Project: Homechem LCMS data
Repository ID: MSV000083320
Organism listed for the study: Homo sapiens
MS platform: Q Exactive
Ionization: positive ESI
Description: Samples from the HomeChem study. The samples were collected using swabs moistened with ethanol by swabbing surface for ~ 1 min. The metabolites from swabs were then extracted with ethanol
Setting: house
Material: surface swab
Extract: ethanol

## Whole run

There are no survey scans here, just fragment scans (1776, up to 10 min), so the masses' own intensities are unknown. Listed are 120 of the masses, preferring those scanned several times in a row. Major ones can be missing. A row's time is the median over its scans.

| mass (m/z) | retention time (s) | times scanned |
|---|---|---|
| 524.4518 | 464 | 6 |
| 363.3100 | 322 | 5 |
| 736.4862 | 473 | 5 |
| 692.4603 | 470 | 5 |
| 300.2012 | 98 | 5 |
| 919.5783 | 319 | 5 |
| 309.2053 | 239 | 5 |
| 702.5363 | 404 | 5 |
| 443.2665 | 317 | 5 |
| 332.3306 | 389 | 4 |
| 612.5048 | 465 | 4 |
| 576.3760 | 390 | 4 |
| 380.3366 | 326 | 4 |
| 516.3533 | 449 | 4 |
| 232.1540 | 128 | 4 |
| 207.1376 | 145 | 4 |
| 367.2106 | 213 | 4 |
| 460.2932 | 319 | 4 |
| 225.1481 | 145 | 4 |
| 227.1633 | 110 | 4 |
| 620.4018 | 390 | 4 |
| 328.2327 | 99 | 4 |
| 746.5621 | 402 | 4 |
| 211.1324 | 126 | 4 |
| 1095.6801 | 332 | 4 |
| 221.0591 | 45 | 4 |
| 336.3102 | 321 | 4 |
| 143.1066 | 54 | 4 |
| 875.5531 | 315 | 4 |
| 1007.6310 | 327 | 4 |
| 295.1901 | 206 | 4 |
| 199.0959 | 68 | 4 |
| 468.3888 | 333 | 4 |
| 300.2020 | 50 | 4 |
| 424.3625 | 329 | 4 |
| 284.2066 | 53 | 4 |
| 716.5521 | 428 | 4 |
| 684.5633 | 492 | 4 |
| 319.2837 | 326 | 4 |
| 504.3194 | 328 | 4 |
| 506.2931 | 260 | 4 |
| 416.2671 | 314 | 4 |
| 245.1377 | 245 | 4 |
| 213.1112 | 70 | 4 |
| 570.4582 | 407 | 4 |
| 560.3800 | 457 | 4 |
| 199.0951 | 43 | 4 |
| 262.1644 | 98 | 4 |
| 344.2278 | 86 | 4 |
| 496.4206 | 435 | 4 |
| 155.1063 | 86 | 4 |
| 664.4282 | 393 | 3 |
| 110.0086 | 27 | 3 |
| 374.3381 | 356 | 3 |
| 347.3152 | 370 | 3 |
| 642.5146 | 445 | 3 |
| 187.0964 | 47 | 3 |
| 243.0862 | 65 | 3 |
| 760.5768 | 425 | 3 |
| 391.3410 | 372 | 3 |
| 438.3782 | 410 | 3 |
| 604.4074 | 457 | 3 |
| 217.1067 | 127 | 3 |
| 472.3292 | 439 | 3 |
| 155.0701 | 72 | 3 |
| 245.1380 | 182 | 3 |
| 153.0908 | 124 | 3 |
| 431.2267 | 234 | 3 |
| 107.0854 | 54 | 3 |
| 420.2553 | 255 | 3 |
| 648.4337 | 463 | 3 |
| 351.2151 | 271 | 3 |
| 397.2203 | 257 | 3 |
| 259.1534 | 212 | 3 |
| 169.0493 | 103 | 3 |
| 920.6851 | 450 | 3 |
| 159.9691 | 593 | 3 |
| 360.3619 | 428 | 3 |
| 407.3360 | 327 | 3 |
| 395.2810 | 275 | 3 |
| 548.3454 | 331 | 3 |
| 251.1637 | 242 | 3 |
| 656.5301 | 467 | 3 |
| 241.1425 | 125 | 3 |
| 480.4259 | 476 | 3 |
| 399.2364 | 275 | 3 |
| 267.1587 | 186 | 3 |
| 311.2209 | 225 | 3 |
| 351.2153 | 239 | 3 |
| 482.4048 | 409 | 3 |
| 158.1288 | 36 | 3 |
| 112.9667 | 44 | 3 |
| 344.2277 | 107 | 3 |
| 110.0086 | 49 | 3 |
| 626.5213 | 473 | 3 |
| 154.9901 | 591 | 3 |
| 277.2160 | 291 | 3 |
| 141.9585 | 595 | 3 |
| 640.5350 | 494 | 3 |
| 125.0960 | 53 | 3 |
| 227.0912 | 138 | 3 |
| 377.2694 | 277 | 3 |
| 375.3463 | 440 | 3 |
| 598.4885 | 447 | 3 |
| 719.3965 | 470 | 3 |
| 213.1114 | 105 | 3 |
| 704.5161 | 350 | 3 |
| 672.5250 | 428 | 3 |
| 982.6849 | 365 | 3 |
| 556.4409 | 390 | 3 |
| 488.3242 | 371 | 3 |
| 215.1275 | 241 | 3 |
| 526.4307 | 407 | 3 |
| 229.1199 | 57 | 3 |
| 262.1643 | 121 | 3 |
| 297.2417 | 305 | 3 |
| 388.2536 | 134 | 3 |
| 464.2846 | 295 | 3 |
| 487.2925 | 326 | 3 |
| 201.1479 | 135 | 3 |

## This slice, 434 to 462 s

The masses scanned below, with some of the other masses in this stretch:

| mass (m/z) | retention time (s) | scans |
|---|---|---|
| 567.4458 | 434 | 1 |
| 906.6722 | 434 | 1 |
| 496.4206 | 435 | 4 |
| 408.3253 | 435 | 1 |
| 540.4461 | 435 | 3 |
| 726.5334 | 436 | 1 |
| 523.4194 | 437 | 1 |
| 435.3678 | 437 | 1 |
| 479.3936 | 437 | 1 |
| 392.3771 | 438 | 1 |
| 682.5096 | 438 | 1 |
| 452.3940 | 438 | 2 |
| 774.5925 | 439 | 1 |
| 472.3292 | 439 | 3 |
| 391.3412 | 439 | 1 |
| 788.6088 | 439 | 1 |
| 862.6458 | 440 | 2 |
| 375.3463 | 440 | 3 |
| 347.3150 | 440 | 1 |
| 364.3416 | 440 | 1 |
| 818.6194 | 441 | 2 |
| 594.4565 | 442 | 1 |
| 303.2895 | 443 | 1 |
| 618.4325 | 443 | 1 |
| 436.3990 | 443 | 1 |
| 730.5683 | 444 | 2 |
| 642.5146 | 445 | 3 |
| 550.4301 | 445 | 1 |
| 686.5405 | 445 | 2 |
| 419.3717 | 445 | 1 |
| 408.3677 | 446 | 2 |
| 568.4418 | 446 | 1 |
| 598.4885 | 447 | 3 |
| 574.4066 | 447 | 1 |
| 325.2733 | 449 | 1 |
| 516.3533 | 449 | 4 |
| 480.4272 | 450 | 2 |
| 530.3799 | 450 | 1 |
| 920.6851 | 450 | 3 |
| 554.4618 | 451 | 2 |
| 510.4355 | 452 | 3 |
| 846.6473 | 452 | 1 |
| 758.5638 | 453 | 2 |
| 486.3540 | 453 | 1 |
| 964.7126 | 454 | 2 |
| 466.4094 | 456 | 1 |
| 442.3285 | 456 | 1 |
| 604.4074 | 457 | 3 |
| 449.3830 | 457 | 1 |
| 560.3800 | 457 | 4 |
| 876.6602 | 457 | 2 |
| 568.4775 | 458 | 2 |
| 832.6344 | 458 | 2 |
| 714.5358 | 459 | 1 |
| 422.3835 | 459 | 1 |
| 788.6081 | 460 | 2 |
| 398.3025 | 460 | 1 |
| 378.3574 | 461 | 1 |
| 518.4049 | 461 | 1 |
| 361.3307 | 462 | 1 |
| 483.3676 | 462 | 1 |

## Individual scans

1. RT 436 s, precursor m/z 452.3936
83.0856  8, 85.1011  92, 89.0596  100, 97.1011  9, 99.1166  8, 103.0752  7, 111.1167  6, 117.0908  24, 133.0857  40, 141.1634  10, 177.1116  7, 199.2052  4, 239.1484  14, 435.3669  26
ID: Tentatively CCCCCCCCCCCCCCOCCOCCOCCOCCOCCO or a related isomer (C24H50O6, [M+NH4]+). Likely class: Organooxygen compounds.
Peaks: 83.0856: C6H11+ | 85.1011: C6H13+ | 97.1011: C7H13+ | 99.1166: C7H15+ | 103.0752: C5H11O2+ | 111.1167: C8H15+ | 117.0908: C6H13O2+ | 141.1634: C10H21+ | 239.1484: C10H23O6+ | 435.3669: C24H51O6+ (loss of NH3)

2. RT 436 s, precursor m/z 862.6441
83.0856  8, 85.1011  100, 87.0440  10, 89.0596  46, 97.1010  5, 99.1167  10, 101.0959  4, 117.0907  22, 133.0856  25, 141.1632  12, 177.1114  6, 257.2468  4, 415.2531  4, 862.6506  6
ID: Likely formula C43H88O15 ([M+NH4]+, ion C43H92NO15+). Likely class: Organooxygen compounds.
Chance of each structure for C43H88O15 [M+NH4]+: CCCCCCCCCCOCC(C)OCC(C)OCC(C)OCC(C)OCC(C)OCCOCCOCCOCCOCCOCCOCCOCCOCCO (in silico), p=0.22 | not listed, p=0.78
Peaks: 83.0856: C6H11+ | 85.1011: C6H13+ | 87.0440: C4H7O2+ | 89.0596: C4H9O2+ | 97.1010: C7H13+ | 99.1167: C7H15+ | 117.0907: C6H13O2+ | 133.0856: C6H13O3+ | 141.1632: C10H21+ | 177.1114: C8H17O4+ | 862.6506: C43H92NO15+ precursor

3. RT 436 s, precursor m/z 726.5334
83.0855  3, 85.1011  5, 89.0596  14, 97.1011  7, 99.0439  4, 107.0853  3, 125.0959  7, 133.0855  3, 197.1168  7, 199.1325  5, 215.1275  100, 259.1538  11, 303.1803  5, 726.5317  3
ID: Best ion formula, uncertain: C37H76NO12+. This ion alone may not settle the call.
Peaks: 85.1011: C6H13+ | 89.0596: C4H9O2+ | 97.1011: C7H13+ | 125.0959: C8H13O+ | 197.1168: C11H17O3+ | 199.1325: C11H19O3+ | 215.1275: C11H19O4+ | 259.1538: C13H23O5+ | 303.1803: C15H27O6+ | 726.5317: C37H76NO12+ precursor

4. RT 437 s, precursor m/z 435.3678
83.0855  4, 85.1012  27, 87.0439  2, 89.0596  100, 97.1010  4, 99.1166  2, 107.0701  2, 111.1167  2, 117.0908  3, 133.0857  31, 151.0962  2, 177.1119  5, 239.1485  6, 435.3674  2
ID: Elutes with scan 1, and the two masses fit one molecule, C24H50O6, as [M+NH4]+ there and [M+H]+ here. Tentatively CCCCCCCCCCCCCCOCCOCCOCCOCCOCCO or a related isomer (C24H50O6, [M+H]+). Likely class: Organooxygen compounds.
Peaks: 85.1012: C6H13+ | 239.1485: C10H23O6+ | 435.3674: C24H51O6+ precursor

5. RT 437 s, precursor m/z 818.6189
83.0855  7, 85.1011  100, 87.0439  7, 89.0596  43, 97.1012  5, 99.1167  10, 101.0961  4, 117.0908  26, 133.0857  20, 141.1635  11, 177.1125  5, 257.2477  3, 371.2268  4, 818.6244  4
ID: Likely formula C41H84O14 ([M+NH4]+, ion C41H88NO14+). Likely class: Organooxygen compounds.
Chance of each structure for C41H84O14 [M+NH4]+: CCCCCCCCCCOCC(C)OCC(C)OCC(C)OCC(C)OCC(C)OCCOCCOCCOCCOCCOCCOCCOCCO (in silico), p=0.21 | not listed, p=0.79
Peaks: 83.0855: C6H11+ | 85.1011: C6H13+ | 87.0439: C4H7O2+ | 89.0596: C4H9O2+ | 97.1012: C7H13+ | 99.1167: C7H15+ | 117.0908: C6H13O2+ | 133.0857: C6H13O3+ | 141.1635: C10H21+ | 177.1125: C8H17O4+ | 818.6244: C41H88NO14+ precursor

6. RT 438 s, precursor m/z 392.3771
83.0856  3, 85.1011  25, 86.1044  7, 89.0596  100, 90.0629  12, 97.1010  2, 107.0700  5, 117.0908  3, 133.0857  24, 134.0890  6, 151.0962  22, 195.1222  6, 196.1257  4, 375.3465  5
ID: Small ions: 151.0962 C6H15O4+, 133.0857 C6H13O3+, 89.0596 C4H9O2+, 85.1011 C6H13+. No formula scored well. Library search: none.

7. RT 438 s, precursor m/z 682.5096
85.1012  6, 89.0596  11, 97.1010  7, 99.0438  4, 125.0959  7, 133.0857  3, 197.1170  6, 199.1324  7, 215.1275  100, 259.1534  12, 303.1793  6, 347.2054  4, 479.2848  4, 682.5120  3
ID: Likely formula C35H68O11 ([M+NH4]+, ion C35H72NO11+).
Peaks: 85.1012: C6H13+ | 89.0596: C4H9O2+ | 97.1010: C7H13+ | 125.0959: C8H13O+ | 197.1170: C11H17O3+ | 199.1324: C11H19O3+ | 215.1275: C11H19O4+ | 259.1534: C13H23O5+ | 303.1793: C15H27O6+ | 347.2054: C17H31O7+ | 682.5120: C35H72NO11+ precursor

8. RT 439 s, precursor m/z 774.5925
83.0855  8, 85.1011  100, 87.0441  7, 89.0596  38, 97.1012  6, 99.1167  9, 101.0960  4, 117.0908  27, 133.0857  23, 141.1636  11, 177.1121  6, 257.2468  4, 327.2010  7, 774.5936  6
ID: Likely formula C39H80O13 ([M+NH4]+, ion C39H84NO13+).
Chance of each structure for C39H80O13 [M+NH4]+: CCCCCCCCCCOCC(C)OCC(C)OCC(C)OCC(C)OCC(C)OCCOCCOCCOCCOCCOCCOCCO (in silico), p=0.22 | not listed, p=0.78
Peaks: 83.0855: C6H11+ | 85.1011: C6H13+ | 87.0441: C4H7O2+ | 89.0596: C4H9O2+ | 97.1012: C7H13+ | 99.1167: C7H15+ | 101.0960: C6H13O+ | 117.0908: C6H13O2+ | 133.0857: C6H13O3+ | 141.1636: C10H21+ | 177.1121: C8H17O4+ | 257.2468: C16H33O2+ | 327.2010: C14H31O8+ | 774.5936: C39H84NO13+ precursor

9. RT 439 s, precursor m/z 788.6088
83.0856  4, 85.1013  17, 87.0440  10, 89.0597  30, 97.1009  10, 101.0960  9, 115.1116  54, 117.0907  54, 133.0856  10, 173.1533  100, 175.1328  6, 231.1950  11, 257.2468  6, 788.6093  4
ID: Tentatively CCCCCCCCCCCCCCCCOCCOCCOCCOCCOCCOCCOCCOCCOCCOCCOCCOCCO or a related isomer (C40H82O13, [M+NH4]+). Likely class: Organooxygen compounds. A better scan would help confirm this.
Chance of each structure for C40H82O13 [M+NH4]+: CCCCCCCCCCCCCCCCOCCOCCOCCOCCOCCOCCOCCOCCOCCOCCOCCOCCO, p=0.34 | CCCCCCCCC(CCCCCC)COCCOCCOCCOCCOCCOCCOCCOCCOCCOCCOCCOCCO, p=0.04 | CCCCCCCCCCCCC(CC)COCCOCCOCCOCCOCCOCCOCCOCCOCCOCCOCCOCCO, p=0.04 | not listed, p=0.58
Peaks: 83.0856: C6H11+ | 85.1013: C6H13+ | 87.0440: C4H7O2+ | 89.0597: C4H9O2+ | 97.1009: C7H13+ | 101.0960: C6H13O+ | 115.1116: C7H15O+ | 117.0907: C6H13O2+ | 133.0856: C6H13O3+ | 173.1533: C10H21O2+ | 175.1328: C9H19O3+ | 231.1950: C13H27O3+ | 257.2468: C16H33O2+ | 788.6093: C40H86NO13+ precursor

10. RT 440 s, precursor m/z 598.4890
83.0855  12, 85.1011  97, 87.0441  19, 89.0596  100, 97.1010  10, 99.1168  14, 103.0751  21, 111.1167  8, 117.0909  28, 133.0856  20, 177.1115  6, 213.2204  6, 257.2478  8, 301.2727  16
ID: Likely formula C31H64O9 ([M+NH4]+, ion C31H68NO9+). Likely class: Organooxygen compounds.
Chance of each structure for C31H64O9 [M+NH4]+: CCCCCCCCCCCCOCCOCCOCCOCCOCCOCCOCCOCCOC(C)C, p=0.09 | CCCCCCCCCCCCOCC(C)OCC(C)OCC(C)OCCOCCOCCOCCOCCO, p=0.04 | not listed, p=0.87
Peaks: 83.0855: C6H11+ | 85.1011: C6H13+ | 87.0441: C4H7O2+ | 97.1010: C7H13+ | 99.1168: C7H15+ | 103.0751: C5H11O2+ | 111.1167: C8H15+ | 117.0909: C6H13O2+ | 213.2204: C14H29O+ | 257.2478: C16H33O2+ | 301.2727: C18H37O3+

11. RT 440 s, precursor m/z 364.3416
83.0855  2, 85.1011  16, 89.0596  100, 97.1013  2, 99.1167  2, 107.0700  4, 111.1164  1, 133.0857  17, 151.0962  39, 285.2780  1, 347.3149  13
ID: Tentatively 2-[2-(2-tetradecoxyethoxy)ethoxy]ethanol, CCCCCCCCCCCCCCOCCOCCOCCO or a related isomer (C20H42O4, [M+NH4]+). Likely class: Organooxygen compounds.
Peaks: 85.1011: C6H13+ | 107.0700: C4H11O3+ | 151.0962: C6H15O4+ | 347.3149: C20H43O4+ (loss of NH3)

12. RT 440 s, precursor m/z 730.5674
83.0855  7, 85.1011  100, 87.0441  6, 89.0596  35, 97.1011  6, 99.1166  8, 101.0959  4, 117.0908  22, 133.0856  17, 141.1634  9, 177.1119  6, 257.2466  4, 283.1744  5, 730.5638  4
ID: Tentatively CCCCCCCCCCCCCCCOCCOCCOCCOCCOCCOCCOCCOCCOCCOCCOCCO or a related isomer (C37H76O12, [M+NH4]+). Likely class: Organooxygen compounds.
Chance of each structure for C37H76O12 [M+NH4]+: CCCCCCCCCCCCCCCOCCOCCOCCOCCOCCOCCOCCOCCOCCOCCOCCO, p=0.41 | not listed, p=0.59
Peaks: 83.0855: C6H11+ | 85.1011: C6H13+ | 87.0441: C4H7O2+ | 89.0596: C4H9O2+ | 97.1011: C7H13+ | 99.1166: C7H15+ | 117.0908: C6H13O2+ | 133.0856: C6H13O3+ | 141.1634: C10H21+ | 177.1119: C8H17O4+ | 283.1744: C12H27O7+ | 730.5638: C37H80NO12+ precursor

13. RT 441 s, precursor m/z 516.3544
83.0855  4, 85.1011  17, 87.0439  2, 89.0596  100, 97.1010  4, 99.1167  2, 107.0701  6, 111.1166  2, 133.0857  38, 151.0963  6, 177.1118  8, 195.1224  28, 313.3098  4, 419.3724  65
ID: Tentatively CCCCCCCCCCCCCCCCOCCOCCOCCOCCOS(=O)(=O)O or a related isomer (C24H50O8S, [M+NH4]+).
Peaks: 85.1011: C6H13+ | 89.0596: C4H9O2+ | 97.1010: C7H13+ | 107.0701: C4H11O3+ | 133.0857: C6H13O3+ | 151.0963: C6H15O4+ | 177.1118: C8H17O4+ | 195.1224: C8H19O5+ | 419.3724: C24H51O5+ (loss of H3NO3S)

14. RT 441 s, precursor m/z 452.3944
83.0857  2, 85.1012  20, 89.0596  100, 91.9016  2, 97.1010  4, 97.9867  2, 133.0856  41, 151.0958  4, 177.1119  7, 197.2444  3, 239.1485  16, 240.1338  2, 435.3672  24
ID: Tentatively CCCCCCCCCCCCCCOCCOCCOCCOCCOCCO or a related isomer (C24H50O6, [M+NH4]+). Likely class: Organooxygen compounds.
Peaks: 85.1012: C6H13+ | 97.1010: C7H13+ | 151.0958: C6H15O4+ | 239.1485: C10H23O6+ | 435.3672: C24H51O6+ (loss of NH3)

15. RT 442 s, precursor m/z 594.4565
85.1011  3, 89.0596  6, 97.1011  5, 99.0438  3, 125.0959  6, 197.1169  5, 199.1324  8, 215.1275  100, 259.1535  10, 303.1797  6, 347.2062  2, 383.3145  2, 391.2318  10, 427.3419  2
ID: Likely formula C31H60O9 ([M+NH4]+, ion C31H64NO9+).
Peaks: 97.1011: C7H13+ | 125.0959: C8H13O+ | 197.1169: C11H17O3+ | 199.1324: C11H19O3+ | 215.1275: C11H19O4+ | 259.1535: C13H23O5+ | 303.1797: C15H27O6+

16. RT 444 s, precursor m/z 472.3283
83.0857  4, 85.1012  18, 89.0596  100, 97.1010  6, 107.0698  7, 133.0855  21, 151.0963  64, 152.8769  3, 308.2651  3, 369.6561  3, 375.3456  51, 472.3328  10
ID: Tentatively 2-[2-(2-hexadecoxyethoxy)ethoxy]ethyl hydrogen sulfate, CCCCCCCCCCCCCCCCOCCOCCOCCOS(=O)(=O)O or a related isomer (C22H46O7S, [M+NH4]+). Likely class: Organic sulfuric acids and derivatives.
Peaks: 85.1012: C6H13+ | 89.0596: C4H9O2+ | 97.1010: C7H13+ | 107.0698: C4H11O3+ | 133.0855: C6H13O3+ | 151.0963: C6H15O4+ | 375.3456: C22H47O4+ (loss of H3NO3S) | 472.3328: C22H50NO7S+ precursor

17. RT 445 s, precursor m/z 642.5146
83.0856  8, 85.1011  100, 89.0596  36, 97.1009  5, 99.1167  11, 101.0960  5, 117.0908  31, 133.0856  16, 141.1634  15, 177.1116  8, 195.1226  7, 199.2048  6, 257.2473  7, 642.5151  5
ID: Likely formula C33H68O10 ([M+NH4]+, ion C33H72NO10+). Likely class: Organooxygen compounds.
Chance of each structure for C33H68O10 [M+NH4]+: CCCCCCCCCCOCC(C)OCC(C)OCC(C)OCC(C)OCC(C)OCCOCCOCCOCCO (in silico), p=0.19 | not listed, p=0.81
Peaks: 83.0856: C6H11+ | 85.1011: C6H13+ | 89.0596: C4H9O2+ | 97.1009: C7H13+ | 99.1167: C7H15+ | 101.0960: C6H13O+ | 117.0908: C6H13O2+ | 133.0856: C6H13O3+ | 141.1634: C10H21+ | 177.1116: C8H17O4+ | 195.1226: C8H19O5+ | 199.2048: C13H27O+ | 257.2473: C16H33O2+ | 642.5151: C33H72NO10+ precursor

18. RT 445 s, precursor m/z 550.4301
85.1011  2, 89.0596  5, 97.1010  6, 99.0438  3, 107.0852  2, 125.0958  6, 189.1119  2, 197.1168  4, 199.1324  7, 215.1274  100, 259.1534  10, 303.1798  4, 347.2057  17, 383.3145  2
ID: Candidate ion formulas, none certain: C29H60NO8+, score 0.86. If right, neutral C29H56O8, [M+NH4]+. If C29H60NO8+: peaks explained: 259.1534 C13H23O5+, 215.1274 C11H19O4+, 199.1324 C11H19O3+, 197.1168 C11H17O3+, 125.0958 C8H13O+, 97.1010 C7H13+. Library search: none.

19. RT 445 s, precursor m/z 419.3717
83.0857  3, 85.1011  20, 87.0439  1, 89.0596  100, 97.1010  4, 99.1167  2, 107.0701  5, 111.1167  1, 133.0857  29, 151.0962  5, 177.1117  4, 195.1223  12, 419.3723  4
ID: [M+H]+ of C24H50O5; probably 2-[2-[2-(2-hexadecoxyethoxy)ethoxy]ethoxy]ethanol, CCCCCCCCCCCCCCCCOCCOCCOCCOCCO or a near isomer. Likely class: Organooxygen compounds.
Peaks: 85.1011: C6H13+ | 107.0701: C4H11O3+ | 151.0962: C6H15O4+ | 195.1223: C8H19O5+ | 419.3723: C24H51O5+ precursor

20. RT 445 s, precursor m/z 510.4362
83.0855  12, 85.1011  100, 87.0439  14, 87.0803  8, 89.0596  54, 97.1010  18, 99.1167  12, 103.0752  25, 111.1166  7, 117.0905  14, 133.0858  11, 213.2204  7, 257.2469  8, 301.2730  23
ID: Tentatively CCCCCCCCCCCCCCCOCCOCCOCCOCCOCCOCCO or a related isomer (C27H56O7, [M+NH4]+). Likely class: Organooxygen compounds.
Peaks: 83.0855: C6H11+ | 85.1011: C6H13+ | 87.0439: C4H7O2+ | 87.0803: C5H11O+ | 97.1010: C7H13+ | 99.1167: C7H15+ | 103.0752: C5H11O2+ | 111.1166: C8H15+ | 117.0905: C6H13O2+ | 213.2204: C14H29O+ | 257.2469: C16H33O2+

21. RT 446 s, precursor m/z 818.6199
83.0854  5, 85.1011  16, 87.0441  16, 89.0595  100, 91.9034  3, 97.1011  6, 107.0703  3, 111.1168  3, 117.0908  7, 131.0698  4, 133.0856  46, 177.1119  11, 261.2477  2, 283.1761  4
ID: Tentatively CCCCCCCCCCCCCCCOCCOCCOCCOCCOCCOCCOCCOCCOCCOCCOCCOCCOCCO or a related isomer (C41H84O14, [M+NH4]+).
Peaks: 83.0854: C6H11+ | 85.1011: C6H13+ | 87.0441: C4H7O2+ | 89.0595: C4H9O2+ | 97.1011: C7H13+ | 117.0908: C6H13O2+ | 133.0856: C6H13O3+ | 177.1119: C8H17O4+

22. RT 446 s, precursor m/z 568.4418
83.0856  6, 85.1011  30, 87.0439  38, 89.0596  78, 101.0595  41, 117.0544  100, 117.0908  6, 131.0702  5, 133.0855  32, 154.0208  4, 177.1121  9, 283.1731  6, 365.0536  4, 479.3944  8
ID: Tentatively CCCCCCCCCCCCCCCOCCOCCOCCOCCOCCOCCOCC(=O)O or a related isomer (C29H58O9, [M+NH4]+). Likely class: Carboxylic acids and derivatives. A better scan would help confirm this.
Peaks: 83.0856: C6H11+ | 85.1011: C6H13+ | 87.0439: C4H7O2+ | 89.0596: C4H9O2+ | 101.0595: C5H9O2+ | 117.0544: C5H9O3+ | 117.0908: C6H13O2+ | 131.0702: C6H11O3+ | 133.0855: C6H13O3+ | 177.1121: C8H17O4+ | 479.3944: C26H55O7+ (loss of C3H7NO2)

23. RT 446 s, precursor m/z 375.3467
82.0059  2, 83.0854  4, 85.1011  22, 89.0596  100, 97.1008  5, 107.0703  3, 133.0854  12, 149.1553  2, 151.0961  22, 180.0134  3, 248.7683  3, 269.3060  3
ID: [M+H]+ of C22H46O4; probably 2-[2-(2-hexadecoxyethoxy)ethoxy]ethanol, CCCCCCCCCCCCCCCCOCCOCCOCCO or a near isomer. Likely class: Organooxygen compounds.
Peaks: 83.0854: C6H11+ | 85.1011: C6H13+ | 97.1008: C7H13+ | 151.0961: C6H15O4+

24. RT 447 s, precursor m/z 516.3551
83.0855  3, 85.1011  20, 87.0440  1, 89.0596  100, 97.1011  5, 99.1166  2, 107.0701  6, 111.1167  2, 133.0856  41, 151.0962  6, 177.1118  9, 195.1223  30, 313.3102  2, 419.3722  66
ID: Tentatively CCCCCCCCCCCCCCCCOCCOCCOCCOCCOS(=O)(=O)O or a related isomer (C24H50O8S, [M+NH4]+).
Peaks: 85.1011: C6H13+ | 89.0596: C4H9O2+ | 97.1011: C7H13+ | 107.0701: C4H11O3+ | 133.0856: C6H13O3+ | 151.0962: C6H15O4+ | 177.1118: C8H17O4+ | 195.1223: C8H19O5+ | 419.3722: C24H51O5+ (loss of H3NO3S)

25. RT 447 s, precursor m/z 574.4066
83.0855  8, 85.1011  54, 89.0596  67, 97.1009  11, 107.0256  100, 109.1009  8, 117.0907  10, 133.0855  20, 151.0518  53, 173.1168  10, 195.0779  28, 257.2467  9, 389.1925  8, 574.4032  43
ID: Small ions: 173.1168 C9H17O3+, 133.0855 C6H13O3+, 117.0907 C6H13O2+, 109.1009 C8H13+, 97.1009 C7H13+, 89.0596 C4H9O2+, 85.1011 C6H13+, 83.0855 C6H11+. No formula scored well. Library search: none.

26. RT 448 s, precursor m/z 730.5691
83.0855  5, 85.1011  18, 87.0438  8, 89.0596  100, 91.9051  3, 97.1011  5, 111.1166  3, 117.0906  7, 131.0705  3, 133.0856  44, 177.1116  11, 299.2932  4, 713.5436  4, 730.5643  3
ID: Tentatively CCCCCCCCCCCCCCCOCCOCCOCCOCCOCCOCCOCCOCCOCCOCCOCCO or a related isomer (C37H76O12, [M+NH4]+). Likely class: Organooxygen compounds.
Chance of each structure for C37H76O12 [M+NH4]+: CCCCCCCCCCCCCCCOCCOCCOCCOCCOCCOCCOCCOCCOCCOCCOCCO, p=0.41 | not listed, p=0.59
Peaks: 83.0855: C6H11+ | 85.1011: C6H13+ | 87.0438: C4H7O2+ | 89.0596: C4H9O2+ | 97.1011: C7H13+ | 117.0906: C6H13O2+ | 133.0856: C6H13O3+ | 177.1116: C8H17O4+ | 730.5643: C37H80NO12+ precursor

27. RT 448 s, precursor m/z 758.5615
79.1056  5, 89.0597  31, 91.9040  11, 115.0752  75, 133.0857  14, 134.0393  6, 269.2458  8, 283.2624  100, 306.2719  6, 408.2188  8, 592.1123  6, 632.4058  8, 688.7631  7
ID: Best ion formula, uncertain: C38H80NO13+.
Chance of each structure for C38H76O13 [M+NH4]+: CCCCCCCCCCCCCCCC(=O)OCCOCCOCCOCCOCCOCCOCCOCCOCCOCCOCCO, p=0.17 | CCCCCCCCCCCCOCCOCCOCCOCCOCCOCCOCCOCCOCCOCCOCCOC(=O)CCC, p=0.04 | not listed, p=0.79
Peaks: 89.0597: C4H9O2+ | 115.0752: C6H11O2+ | 133.0857: C6H13O3+ | 283.2624: C18H35O2+

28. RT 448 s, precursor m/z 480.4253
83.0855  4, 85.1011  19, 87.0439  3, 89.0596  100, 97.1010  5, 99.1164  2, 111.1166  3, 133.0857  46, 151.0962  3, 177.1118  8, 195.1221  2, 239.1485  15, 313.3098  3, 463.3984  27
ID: Tentatively 2-[2-[2-[2-(2-hexadecoxyethoxy)ethoxy]ethoxy]ethoxy]ethanol, CCCCCCCCCCCCCCCCOCCOCCOCCOCCOCCO or a related isomer (C26H54O6, [M+NH4]+).
Peaks: 83.0855: C6H11+ | 85.1011: C6H13+ | 97.1010: C7H13+ | 239.1485: C10H23O6+ | 463.3984: C26H55O6+ (loss of NH3)

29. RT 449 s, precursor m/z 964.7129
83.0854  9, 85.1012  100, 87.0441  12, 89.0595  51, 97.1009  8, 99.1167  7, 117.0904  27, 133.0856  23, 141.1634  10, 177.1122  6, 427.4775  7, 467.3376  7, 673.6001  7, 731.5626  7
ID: Likely formula C48H98O17 ([M+NH4]+, ion C48H102NO17+).
Chance of each structure for C48H98O17 [M+NH4]+: CCCCCCCCCCOCC(C)OCC(C)OCC(C)OCC(C)OCC(C)OCC(C)OCCOCCOCCOCCOCCOCCOCCOCCOCCOCCO (in silico), p=0.19 | not listed, p=0.81
Peaks: 83.0854: C6H11+ | 85.1012: C6H13+ | 87.0441: C4H7O2+ | 89.0595: C4H9O2+ | 97.1009: C7H13+ | 99.1167: C7H15+ | 117.0904: C6H13O2+ | 133.0856: C6H13O3+ | 141.1634: C10H21+ | 177.1122: C8H17O4+ | 467.3376: C27H47O6+

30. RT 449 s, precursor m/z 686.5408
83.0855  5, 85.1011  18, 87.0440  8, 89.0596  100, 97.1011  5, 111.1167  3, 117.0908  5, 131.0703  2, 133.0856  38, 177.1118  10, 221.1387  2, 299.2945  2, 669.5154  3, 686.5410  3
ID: Tentatively CCCCCCCCCCCCCCCOCCOCCOCCOCCOCCOCCOCCOCCOCCOCCO or a related isomer (C35H72O11, [M+NH4]+). Likely class: Organooxygen compounds.
Peaks: 83.0855: C6H11+ | 85.1011: C6H13+ | 87.0440: C4H7O2+ | 89.0596: C4H9O2+ | 97.1011: C7H13+ | 117.0908: C6H13O2+ | 133.0856: C6H13O3+ | 177.1118: C8H17O4+ | 686.5410: C35H76NO11+ precursor

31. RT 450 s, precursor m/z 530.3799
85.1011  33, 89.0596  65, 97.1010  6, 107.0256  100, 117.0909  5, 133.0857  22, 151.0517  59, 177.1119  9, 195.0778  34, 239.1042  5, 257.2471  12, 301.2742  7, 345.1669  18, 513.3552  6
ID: Tentatively CCCCCCCCCCCCOCCOCCOCCOCCOCCOCCOCCCl or a related isomer (C26H53ClO7, [M+NH4]+).
Peaks: 85.1011: C6H13+ | 97.1010: C7H13+ | 107.0256: C4H8ClO+ | 117.0909: C6H13O2+ | 151.0517: C6H12ClO2+ | 195.0778: C8H16ClO3+ | 239.1042: C10H20ClO4+ | 257.2471: C16H33O2+ | 345.1669: C14H30ClO7+ | 513.3552: C26H54ClO7+ (loss of NH3)

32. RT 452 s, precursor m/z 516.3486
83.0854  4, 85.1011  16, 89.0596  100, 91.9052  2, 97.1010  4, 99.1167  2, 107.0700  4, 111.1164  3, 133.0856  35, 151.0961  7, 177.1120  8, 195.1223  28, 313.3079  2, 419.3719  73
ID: Small ions: 151.0961 C6H15O4+, 133.0856 C6H13O3+, 89.0596 C4H9O2+, 85.1011 C6H13+. No formula scored well. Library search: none.

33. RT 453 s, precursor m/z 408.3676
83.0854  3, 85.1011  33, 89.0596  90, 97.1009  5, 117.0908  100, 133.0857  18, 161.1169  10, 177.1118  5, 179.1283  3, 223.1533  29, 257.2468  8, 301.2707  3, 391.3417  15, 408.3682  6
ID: Likely formula C22H46O5 ([M+NH4]+, ion C22H50NO5+). Likely class: Organooxygen compounds.
Chance of each structure for C22H46O5 [M+NH4]+: CCCCCCCCCCOCC(C)OCC(C)OCC(C)OCC(C)O, p=0.25 | 2-[2-[2-(2-tetradecoxyethoxy)ethoxy]ethoxy]ethanol, CCCCCCCCCCCCCCOCCOCCOCCOCCO, p=0.14 | 1-[2-[2-[2-(2-butoxyethoxy)ethoxy]ethoxy]ethoxy]decane, CCCCCCCCCCOCCOCCOCCOCCOCCCC, p=0.10 | not listed, p=0.51
Peaks: 85.1011: C6H13+ | 97.1009: C7H13+ | 117.0908: C6H13O2+ | 161.1169: C8H17O3+ | 223.1533: C10H23O5+ | 391.3417: C22H47O5+ (loss of NH3) | 408.3682: C22H50NO5+ precursor

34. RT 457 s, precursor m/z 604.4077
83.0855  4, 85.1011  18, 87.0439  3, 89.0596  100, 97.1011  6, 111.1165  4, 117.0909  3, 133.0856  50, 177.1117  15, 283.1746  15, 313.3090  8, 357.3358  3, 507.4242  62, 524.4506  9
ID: Tentatively CCCCCCCCCCCCCCCCOCCOCCOCCOCCOCCOCCOS(=O)(=O)O or a related isomer (C28H58O10S, [M+NH4]+). Likely class: Organic sulfuric acids and derivatives.
Peaks: 83.0855: C6H11+ | 85.1011: C6H13+ | 89.0596: C4H9O2+ | 97.1011: C7H13+ | 133.0856: C6H13O3+ | 177.1117: C8H17O4+ | 283.1746: C12H27O7+ | 313.3090: C20H41O2+ | 507.4242: C28H59O7+ (loss of H3NO3S)

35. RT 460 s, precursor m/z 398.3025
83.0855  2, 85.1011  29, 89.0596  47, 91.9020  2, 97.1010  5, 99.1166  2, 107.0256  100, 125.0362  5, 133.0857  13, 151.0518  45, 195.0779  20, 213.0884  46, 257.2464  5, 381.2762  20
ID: Neutral losses: NH3 to 381.2762. Small ions: 133.0857 C6H13O3+, 89.0596 C4H9O2+, 85.1011 C6H13+. Candidate ion formulas, none certain: C19H45NO5P+, score 0.30. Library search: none.

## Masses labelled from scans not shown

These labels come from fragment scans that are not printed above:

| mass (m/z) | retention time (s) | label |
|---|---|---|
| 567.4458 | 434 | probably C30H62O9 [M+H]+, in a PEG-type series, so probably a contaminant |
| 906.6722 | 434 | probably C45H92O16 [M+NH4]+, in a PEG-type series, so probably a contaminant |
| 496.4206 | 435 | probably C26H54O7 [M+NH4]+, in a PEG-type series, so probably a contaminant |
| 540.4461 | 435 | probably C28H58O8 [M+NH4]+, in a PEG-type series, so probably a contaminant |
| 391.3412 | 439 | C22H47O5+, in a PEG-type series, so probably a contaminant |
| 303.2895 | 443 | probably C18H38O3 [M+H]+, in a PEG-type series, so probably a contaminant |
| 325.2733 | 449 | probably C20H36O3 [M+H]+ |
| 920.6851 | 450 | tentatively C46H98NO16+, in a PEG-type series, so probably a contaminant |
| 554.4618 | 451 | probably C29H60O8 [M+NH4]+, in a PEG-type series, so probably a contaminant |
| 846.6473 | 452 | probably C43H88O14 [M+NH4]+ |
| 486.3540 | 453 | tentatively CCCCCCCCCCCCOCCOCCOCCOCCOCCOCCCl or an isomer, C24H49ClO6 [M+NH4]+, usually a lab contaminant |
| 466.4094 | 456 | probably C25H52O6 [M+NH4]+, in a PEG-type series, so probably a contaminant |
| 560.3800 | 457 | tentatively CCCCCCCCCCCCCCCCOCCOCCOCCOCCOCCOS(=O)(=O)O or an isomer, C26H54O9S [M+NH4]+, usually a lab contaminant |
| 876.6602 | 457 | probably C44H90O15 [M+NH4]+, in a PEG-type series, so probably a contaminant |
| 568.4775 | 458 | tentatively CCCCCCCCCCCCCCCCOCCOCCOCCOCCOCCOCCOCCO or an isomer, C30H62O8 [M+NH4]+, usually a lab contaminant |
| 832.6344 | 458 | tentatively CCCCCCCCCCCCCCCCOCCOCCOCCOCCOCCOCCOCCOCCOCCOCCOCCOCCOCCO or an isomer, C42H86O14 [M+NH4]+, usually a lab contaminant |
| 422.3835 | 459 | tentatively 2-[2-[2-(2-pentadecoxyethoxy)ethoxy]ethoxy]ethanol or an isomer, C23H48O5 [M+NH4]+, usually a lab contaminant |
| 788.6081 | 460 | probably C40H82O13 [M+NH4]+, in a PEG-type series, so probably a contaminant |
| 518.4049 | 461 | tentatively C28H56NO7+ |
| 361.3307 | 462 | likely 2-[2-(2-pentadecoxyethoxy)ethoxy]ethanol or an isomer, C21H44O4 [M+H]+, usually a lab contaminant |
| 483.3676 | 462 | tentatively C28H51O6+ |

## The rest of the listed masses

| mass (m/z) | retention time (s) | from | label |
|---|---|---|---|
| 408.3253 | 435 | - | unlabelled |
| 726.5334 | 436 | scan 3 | tentatively C37H76NO12+ |
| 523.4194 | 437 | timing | probably [M+H]+ of the molecule that gives 540.4461 (C28H58O8), in a PEG-type series, so probably a contaminant |
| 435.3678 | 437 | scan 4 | tentatively CCCCCCCCCCCCCCOCCOCCOCCOCCOCCO or an isomer, C24H50O6 [M+H]+, usually a lab contaminant |
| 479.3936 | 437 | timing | probably [M+H]+ of the molecule that gives 496.4206 (C26H54O7), in a PEG-type series, so probably a contaminant |
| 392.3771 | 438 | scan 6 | unlabelled |
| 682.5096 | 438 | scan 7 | probably C35H68O11 [M+NH4]+ |
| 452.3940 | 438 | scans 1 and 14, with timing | probably [M+NH4]+ of the molecule that gives 435.3678 (tentatively CCCCCCCCCCCCCCOCCOCCOCCOCCOCCO or an isomer), usually a lab contaminant |
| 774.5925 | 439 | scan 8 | probably C39H80O13 [M+NH4]+, in a PEG-type series, so probably a contaminant |
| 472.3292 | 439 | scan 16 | tentatively 2-[2-(2-hexadecoxyethoxy)ethoxy]ethyl hydrogen sulfate or an isomer, C22H46O7S [M+NH4]+, usually a lab contaminant |
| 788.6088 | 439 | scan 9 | tentatively CCCCCCCCCCCCCCCCOCCOCCOCCOCCOCCOCCOCCOCCOCCOCCOCCOCCO or an isomer, C40H82O13 [M+NH4]+, usually a lab contaminant |
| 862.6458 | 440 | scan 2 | probably C43H88O15 [M+NH4]+, in a PEG-type series, so probably a contaminant |
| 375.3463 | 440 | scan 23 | likely 2-[2-(2-hexadecoxyethoxy)ethoxy]ethanol or an isomer, C22H46O4 [M+H]+, usually a lab contaminant |
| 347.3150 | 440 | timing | probably [M+H]+ of the molecule that gives 364.3416 (tentatively 2-[2-(2-tetradecoxyethoxy)ethoxy]ethanol or an isomer), usually a lab contaminant |
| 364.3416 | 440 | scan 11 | tentatively 2-[2-(2-tetradecoxyethoxy)ethoxy]ethanol or an isomer, C20H42O4 [M+NH4]+, usually a lab contaminant |
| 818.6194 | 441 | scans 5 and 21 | tentatively CCCCCCCCCCCCCCCOCCOCCOCCOCCOCCOCCOCCOCCOCCOCCOCCOCCOCCO or an isomer, C41H84O14 [M+NH4]+, usually a lab contaminant |
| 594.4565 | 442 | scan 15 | probably C31H60O9 [M+NH4]+ |
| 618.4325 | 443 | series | probably a PEG-type polymer or detergent, in a series 44.026 Da apart in neutral mass |
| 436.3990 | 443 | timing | probably [M+NH4]+ of the molecule that gives 419.3717 (C24H50O5), usually a lab contaminant |
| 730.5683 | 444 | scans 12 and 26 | tentatively CCCCCCCCCCCCCCCOCCOCCOCCOCCOCCOCCOCCOCCOCCOCCOCCO or an isomer, C37H76O12 [M+NH4]+, usually a lab contaminant |
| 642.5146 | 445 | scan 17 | probably C33H68O10 [M+NH4]+, in a PEG-type series, so probably a contaminant |
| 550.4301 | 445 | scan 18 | unlabelled |
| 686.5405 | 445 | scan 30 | tentatively CCCCCCCCCCCCCCCOCCOCCOCCOCCOCCOCCOCCOCCOCCOCCO or an isomer, C35H72O11 [M+NH4]+, usually a lab contaminant |
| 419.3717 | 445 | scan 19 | likely 2-[2-[2-(2-hexadecoxyethoxy)ethoxy]ethoxy]ethanol or an isomer, C24H50O5 [M+H]+, usually a lab contaminant |
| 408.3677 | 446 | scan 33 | probably C22H46O5 [M+NH4]+, in a PEG-type series, so probably a contaminant |
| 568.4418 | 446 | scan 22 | tentatively CCCCCCCCCCCCCCCOCCOCCOCCOCCOCCOCCOCC(=O)O or an isomer, C29H58O9 [M+NH4]+, usually a lab contaminant |
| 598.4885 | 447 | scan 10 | probably C31H64O9 [M+NH4]+, in a PEG-type series, so probably a contaminant |
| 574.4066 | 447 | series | probably a PEG-type polymer or detergent, in a series 44.026 Da apart in neutral mass |
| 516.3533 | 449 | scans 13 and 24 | tentatively CCCCCCCCCCCCCCCCOCCOCCOCCOCCOS(=O)(=O)O or an isomer, C24H50O8S [M+NH4]+, usually a lab contaminant |
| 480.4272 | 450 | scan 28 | tentatively 2-[2-[2-[2-(2-hexadecoxyethoxy)ethoxy]ethoxy]ethoxy]ethanol or an isomer, C26H54O6 [M+NH4]+, usually a lab contaminant |
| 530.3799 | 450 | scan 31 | tentatively CCCCCCCCCCCCOCCOCCOCCOCCOCCOCCOCCCl or an isomer, C26H53ClO7 [M+NH4]+, usually a lab contaminant |
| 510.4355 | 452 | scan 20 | tentatively CCCCCCCCCCCCCCCOCCOCCOCCOCCOCCOCCO or an isomer, C27H56O7 [M+NH4]+, usually a lab contaminant |
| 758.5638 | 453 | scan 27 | tentatively C38H80NO13+ |
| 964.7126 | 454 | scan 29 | probably C48H98O17 [M+NH4]+, in a PEG-type series, so probably a contaminant |
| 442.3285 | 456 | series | probably a PEG-type polymer or detergent, in a series 44.026 Da apart in neutral mass |
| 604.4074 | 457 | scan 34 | tentatively CCCCCCCCCCCCCCCCOCCOCCOCCOCCOCCOCCOS(=O)(=O)O or an isomer, C28H58O10S [M+NH4]+, usually a lab contaminant |
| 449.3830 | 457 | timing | probably [M+H]+ of the molecule that gives 466.4094 (C25H52O6), in a PEG-type series, so probably a contaminant |
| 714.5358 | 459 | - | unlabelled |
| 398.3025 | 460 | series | probably a PEG-type polymer or detergent, in a series 44.026 Da apart in neutral mass |
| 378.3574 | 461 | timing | probably [M+NH4]+ of the molecule that gives 361.3307 (likely 2-[2-(2-pentadecoxyethoxy)ethoxy]ethanol or an isomer), usually a lab contaminant |

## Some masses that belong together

- At 435 s, 2 masses probably come from one molecule, C26H54O7, in a PEG-type series, so probably a contaminant: 496.4206 [M+NH4]+ and 479.3936 [M+H]+.
- At 435 s, 2 masses probably come from one molecule, C28H58O8, in a PEG-type series, so probably a contaminant: 540.4461 [M+NH4]+ and 523.4194 [M+H]+.
- At 437 s, 2 masses probably come from one molecule, tentatively CCCCCCCCCCCCCCOCCOCCOCCOCCOCCO or an isomer (C24H50O6), usually a lab contaminant: 435.3678 [M+H]+ and 452.3940 [M+NH4]+.
- At 440 s, 2 masses probably come from one molecule, tentatively 2-[2-(2-tetradecoxyethoxy)ethoxy]ethanol or an isomer (C20H42O4), usually a lab contaminant: 364.3416 [M+NH4]+ and 347.3150 [M+H]+.
- At 445 s, 2 masses probably come from one molecule, likely 2-[2-[2-(2-hexadecoxyethoxy)ethoxy]ethoxy]ethanol or an isomer (C24H50O5), usually a lab contaminant: 419.3717 [M+H]+ and 436.3990 [M+NH4]+.
- At 456 s, 2 masses probably come from one molecule, C25H52O6, in a PEG-type series, so probably a contaminant: 466.4094 [M+NH4]+ and 449.3830 [M+H]+.
- At 462 s, 2 masses probably come from one molecule, likely 2-[2-(2-pentadecoxyethoxy)ethoxy]ethanol or an isomer (C21H44O4), usually a lab contaminant: 361.3307 [M+H]+ and 378.3574 [M+NH4]+.